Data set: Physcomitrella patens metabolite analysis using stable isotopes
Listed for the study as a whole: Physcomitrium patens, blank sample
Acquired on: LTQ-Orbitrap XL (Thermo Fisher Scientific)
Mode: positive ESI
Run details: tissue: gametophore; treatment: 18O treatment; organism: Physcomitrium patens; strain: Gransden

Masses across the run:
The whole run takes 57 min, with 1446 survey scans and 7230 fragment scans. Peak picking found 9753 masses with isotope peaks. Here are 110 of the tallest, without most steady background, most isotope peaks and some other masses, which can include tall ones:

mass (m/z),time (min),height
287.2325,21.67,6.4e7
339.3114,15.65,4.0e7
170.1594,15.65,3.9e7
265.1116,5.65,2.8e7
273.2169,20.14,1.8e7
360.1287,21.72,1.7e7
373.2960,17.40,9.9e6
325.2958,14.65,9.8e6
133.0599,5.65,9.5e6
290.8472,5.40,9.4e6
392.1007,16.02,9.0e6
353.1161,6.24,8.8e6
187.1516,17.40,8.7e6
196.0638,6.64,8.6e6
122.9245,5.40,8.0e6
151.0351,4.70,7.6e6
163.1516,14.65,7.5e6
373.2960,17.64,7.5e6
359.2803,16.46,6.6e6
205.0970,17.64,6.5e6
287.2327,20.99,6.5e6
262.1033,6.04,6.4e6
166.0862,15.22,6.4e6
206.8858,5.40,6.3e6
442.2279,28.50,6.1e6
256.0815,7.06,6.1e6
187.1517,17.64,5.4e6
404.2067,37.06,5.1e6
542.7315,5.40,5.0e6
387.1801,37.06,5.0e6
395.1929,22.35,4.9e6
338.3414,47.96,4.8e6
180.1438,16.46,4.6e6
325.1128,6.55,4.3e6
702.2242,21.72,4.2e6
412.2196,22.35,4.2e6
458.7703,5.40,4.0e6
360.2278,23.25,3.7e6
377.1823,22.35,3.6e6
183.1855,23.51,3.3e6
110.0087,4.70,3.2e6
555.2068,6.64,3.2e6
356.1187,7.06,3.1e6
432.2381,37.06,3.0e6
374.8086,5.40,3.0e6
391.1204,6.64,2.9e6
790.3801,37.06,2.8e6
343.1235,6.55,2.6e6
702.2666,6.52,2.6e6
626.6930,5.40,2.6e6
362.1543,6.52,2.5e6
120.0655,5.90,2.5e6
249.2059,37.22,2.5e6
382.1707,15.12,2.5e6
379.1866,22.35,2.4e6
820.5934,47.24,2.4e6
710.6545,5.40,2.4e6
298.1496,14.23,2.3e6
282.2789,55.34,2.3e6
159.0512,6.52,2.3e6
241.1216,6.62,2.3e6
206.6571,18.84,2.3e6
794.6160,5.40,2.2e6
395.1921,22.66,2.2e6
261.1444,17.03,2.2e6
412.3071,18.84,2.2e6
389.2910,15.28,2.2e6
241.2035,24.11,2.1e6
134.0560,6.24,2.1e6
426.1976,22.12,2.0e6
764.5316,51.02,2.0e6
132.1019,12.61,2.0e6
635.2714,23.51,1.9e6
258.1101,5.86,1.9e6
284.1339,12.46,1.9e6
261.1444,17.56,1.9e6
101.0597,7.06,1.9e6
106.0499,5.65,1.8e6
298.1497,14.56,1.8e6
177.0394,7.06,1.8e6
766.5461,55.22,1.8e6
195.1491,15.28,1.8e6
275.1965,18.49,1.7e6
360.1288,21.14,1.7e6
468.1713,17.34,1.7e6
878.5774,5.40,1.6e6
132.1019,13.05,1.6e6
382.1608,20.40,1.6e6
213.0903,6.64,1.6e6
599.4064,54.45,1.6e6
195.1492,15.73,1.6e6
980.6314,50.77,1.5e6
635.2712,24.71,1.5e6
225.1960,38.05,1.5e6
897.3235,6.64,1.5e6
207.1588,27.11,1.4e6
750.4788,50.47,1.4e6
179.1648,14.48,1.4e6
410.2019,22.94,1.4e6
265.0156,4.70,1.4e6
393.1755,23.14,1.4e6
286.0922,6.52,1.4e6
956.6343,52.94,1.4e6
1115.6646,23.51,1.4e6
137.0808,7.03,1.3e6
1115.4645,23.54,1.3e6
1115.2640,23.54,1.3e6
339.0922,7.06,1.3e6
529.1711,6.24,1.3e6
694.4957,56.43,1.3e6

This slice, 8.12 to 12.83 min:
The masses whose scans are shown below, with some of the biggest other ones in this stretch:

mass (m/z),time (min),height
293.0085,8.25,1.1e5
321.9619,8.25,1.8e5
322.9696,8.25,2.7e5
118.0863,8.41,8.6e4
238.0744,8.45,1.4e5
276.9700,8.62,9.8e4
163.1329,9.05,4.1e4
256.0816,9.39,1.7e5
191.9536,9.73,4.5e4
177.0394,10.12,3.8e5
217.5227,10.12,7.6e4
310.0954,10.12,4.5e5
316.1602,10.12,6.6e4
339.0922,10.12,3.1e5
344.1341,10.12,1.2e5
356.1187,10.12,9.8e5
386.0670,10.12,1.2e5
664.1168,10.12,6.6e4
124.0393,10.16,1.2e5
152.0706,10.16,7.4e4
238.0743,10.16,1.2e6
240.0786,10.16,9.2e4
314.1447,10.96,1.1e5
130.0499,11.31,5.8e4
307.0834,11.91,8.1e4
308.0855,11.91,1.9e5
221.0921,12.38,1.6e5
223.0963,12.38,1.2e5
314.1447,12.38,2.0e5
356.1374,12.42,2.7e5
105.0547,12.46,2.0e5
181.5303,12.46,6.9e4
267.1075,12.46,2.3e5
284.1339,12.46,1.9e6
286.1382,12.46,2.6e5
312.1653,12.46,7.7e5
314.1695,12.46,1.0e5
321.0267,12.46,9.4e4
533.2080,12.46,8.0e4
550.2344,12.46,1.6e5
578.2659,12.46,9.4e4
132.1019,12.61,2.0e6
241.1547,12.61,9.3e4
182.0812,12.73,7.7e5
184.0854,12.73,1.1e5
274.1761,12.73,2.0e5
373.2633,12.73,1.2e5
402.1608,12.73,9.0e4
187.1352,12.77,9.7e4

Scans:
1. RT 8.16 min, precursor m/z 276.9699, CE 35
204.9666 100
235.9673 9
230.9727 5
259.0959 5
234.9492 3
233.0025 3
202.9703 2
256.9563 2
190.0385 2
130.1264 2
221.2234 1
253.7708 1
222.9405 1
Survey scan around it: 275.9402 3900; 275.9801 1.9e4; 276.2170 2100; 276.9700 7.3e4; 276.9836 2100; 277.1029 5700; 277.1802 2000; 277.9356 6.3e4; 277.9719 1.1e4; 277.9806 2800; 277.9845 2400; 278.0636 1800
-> Reads as inorganic or metal-containing ion. Estimated probability 0.65.

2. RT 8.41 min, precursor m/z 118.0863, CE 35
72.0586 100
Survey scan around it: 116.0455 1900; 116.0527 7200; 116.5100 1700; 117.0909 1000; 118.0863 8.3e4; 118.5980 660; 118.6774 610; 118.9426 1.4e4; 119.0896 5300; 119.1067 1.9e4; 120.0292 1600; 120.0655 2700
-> The ion is C5H12NO2+. A better scan would help confirm this. Some main peaks are unassigned, so the spectrum may be mixed.

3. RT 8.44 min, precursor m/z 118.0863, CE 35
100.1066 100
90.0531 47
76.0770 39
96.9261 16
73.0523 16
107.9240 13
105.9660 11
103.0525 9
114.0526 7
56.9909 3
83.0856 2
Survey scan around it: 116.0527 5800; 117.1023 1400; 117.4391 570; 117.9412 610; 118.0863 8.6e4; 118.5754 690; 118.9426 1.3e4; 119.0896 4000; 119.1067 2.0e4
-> The ion is C5H12NO2+. A better scan would help confirm this. Some main peaks are unassigned, so the spectrum may be mixed.

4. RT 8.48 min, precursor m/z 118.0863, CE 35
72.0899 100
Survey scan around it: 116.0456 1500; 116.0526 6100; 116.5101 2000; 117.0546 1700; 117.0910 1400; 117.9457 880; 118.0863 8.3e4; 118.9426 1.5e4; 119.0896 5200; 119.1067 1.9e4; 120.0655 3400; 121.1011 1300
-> The ion is C5H12NO2+. A better scan would help confirm this. Some main peaks are unassigned, so the spectrum may be mixed.

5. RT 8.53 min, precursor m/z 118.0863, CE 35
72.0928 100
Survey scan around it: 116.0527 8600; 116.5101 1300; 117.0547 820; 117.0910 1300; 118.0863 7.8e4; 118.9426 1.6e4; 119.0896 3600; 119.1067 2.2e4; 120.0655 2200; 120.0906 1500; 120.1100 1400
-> Ion formula probably C5H12NO2+. A better scan would help confirm this.

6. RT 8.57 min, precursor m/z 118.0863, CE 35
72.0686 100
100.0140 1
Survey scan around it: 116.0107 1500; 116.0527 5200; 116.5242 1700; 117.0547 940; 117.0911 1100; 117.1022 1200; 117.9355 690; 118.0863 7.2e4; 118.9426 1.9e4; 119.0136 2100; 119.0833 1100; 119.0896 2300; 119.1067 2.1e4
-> Ion formula probably C5H12NO2+. A better scan would help confirm this. Some main peaks are unassigned, so the spectrum may be mixed.

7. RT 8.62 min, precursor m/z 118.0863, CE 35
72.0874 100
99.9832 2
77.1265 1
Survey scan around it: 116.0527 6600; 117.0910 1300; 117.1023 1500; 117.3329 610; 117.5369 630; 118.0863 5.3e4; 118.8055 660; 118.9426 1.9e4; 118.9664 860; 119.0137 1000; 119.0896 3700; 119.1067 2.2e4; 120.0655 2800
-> Ion formula probably C5H12NO2+. Some main peaks are unassigned, so the spectrum may be mixed.

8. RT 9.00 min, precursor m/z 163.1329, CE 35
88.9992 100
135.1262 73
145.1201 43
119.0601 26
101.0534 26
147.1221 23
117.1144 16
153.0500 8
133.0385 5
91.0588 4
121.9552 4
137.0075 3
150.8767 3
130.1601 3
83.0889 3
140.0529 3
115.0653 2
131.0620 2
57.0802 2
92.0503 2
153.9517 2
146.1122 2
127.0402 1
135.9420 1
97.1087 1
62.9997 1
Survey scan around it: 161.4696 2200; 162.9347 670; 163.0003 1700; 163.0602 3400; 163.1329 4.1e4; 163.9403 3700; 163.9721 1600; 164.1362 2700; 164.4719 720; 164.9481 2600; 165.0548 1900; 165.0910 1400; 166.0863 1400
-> Ion formula probably C8H19O3+. Some main peaks are unassigned, so the spectrum may be mixed.

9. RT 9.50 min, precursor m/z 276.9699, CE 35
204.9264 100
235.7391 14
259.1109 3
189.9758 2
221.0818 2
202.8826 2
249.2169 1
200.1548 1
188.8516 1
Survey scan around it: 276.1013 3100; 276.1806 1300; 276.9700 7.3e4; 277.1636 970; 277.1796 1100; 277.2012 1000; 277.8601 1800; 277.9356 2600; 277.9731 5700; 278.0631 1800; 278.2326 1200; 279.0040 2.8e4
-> Reads as inorganic or metal-containing ion. Estimated probability 0.65.

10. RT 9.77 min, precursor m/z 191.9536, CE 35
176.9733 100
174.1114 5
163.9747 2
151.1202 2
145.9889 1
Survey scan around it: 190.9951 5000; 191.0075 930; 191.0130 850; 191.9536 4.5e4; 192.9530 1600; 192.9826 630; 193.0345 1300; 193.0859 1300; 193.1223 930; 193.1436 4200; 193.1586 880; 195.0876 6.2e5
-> Reads as inorganic or metal-containing ion. Estimated probability 0.65.

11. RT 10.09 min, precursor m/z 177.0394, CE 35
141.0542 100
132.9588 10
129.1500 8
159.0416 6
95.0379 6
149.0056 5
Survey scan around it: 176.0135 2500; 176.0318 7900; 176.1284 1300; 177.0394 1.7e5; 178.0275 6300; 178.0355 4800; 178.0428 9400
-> Ion formula probably C6H9O6+. A better scan would help confirm this. Some main peaks are unassigned, so the spectrum may be mixed.

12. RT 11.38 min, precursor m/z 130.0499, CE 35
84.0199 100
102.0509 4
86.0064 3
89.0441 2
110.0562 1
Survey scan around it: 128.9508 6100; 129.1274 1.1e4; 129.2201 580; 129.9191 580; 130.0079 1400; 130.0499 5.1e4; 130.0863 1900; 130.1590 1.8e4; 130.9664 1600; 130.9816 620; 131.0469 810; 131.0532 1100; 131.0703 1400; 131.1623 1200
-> Ion formula probably C5H8NO3+. Estimated probability 0.85.

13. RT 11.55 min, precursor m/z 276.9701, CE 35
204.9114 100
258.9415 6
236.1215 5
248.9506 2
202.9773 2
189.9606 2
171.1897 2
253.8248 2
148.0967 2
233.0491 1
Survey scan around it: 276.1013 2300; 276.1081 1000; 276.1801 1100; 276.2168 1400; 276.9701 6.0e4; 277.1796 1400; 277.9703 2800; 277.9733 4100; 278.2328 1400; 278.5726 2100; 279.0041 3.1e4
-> Reads as inorganic or metal-containing ion. Estimated probability 0.65.

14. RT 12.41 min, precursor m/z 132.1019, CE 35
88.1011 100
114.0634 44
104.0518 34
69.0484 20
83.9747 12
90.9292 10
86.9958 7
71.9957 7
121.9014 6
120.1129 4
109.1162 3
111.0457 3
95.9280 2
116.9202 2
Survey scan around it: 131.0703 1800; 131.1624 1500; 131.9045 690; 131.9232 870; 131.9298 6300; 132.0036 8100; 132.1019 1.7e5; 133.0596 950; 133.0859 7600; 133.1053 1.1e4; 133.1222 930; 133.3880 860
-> Ion formula probably C6H14NO2+. Some main peaks are unassigned, so the spectrum may be mixed.

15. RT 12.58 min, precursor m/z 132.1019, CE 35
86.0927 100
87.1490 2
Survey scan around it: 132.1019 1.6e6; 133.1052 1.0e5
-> Ion formula probably C6H14NO2+. A better scan would help confirm this.

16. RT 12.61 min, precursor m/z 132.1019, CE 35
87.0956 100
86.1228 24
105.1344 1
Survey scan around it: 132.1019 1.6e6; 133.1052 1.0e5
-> Ion formula probably C6H14NO2+. Some main peaks are unassigned, so the spectrum may be mixed.

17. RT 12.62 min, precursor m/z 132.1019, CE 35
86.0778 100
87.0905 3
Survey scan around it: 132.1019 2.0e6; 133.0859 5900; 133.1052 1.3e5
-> Ion formula probably C6H14NO2+. A better scan would help confirm this. Some main peaks are unassigned, so the spectrum may be mixed.

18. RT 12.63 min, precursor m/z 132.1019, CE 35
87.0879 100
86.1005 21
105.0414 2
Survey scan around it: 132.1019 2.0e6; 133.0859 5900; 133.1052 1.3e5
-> Ion formula probably C6H14NO2+. Some main peaks are unassigned, so the spectrum may be mixed.

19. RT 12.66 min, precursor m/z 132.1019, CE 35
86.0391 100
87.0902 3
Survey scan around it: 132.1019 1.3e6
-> Ion formula probably C6H14NO2+. Some main peaks are unassigned, so the spectrum may be mixed.

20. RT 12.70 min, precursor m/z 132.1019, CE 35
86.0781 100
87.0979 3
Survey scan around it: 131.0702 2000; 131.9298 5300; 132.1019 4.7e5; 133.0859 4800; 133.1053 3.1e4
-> Ion formula probably C6H14NO2+. Some main peaks are unassigned, so the spectrum may be mixed.

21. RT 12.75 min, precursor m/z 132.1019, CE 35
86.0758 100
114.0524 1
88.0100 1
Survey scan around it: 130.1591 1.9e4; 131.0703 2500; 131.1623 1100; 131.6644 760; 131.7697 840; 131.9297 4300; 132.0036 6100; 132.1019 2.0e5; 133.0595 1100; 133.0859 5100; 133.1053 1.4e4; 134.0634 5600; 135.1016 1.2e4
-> Ion formula probably C6H14NO2+. Some main peaks are unassigned, so the spectrum may be mixed.

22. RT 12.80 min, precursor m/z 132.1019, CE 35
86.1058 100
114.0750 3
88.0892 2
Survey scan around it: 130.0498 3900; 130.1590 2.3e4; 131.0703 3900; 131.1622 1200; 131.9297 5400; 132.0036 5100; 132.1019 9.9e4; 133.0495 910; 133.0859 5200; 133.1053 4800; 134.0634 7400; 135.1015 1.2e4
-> Ion formula probably C6H14NO2+. Some main peaks are unassigned, so the spectrum may be mixed.

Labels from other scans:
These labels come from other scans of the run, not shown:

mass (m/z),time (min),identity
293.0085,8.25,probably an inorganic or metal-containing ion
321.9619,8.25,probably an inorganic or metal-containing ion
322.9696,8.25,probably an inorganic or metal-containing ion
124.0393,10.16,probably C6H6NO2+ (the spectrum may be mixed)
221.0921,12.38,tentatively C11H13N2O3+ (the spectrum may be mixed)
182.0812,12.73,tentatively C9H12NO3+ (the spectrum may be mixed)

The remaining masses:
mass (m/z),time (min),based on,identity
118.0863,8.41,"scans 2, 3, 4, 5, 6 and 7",probably C5H12NO2+ (the spectrum may be mixed)
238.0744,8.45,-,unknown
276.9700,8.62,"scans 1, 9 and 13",probably an inorganic or metal-containing ion
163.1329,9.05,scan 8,tentatively C8H19O3+ (the spectrum may be mixed)
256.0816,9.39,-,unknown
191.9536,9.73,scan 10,probably an inorganic or metal-containing ion
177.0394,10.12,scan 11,tentatively C6H9O6+ (the spectrum may be mixed)
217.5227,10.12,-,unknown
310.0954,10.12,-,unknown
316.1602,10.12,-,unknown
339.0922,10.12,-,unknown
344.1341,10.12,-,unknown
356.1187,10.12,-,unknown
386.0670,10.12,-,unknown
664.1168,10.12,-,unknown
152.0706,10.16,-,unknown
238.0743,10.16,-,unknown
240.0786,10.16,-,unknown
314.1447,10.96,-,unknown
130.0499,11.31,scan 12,tentatively C5H8NO3+
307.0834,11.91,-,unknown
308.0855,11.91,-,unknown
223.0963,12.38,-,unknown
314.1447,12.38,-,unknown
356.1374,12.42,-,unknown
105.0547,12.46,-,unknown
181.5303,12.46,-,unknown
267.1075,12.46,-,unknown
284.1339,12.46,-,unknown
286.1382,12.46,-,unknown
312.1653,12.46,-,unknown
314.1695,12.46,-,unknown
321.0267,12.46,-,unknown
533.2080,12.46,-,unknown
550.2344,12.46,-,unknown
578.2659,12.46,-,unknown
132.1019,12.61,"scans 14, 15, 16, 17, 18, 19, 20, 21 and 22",tentatively C6H14NO2+ (the spectrum may be mixed)
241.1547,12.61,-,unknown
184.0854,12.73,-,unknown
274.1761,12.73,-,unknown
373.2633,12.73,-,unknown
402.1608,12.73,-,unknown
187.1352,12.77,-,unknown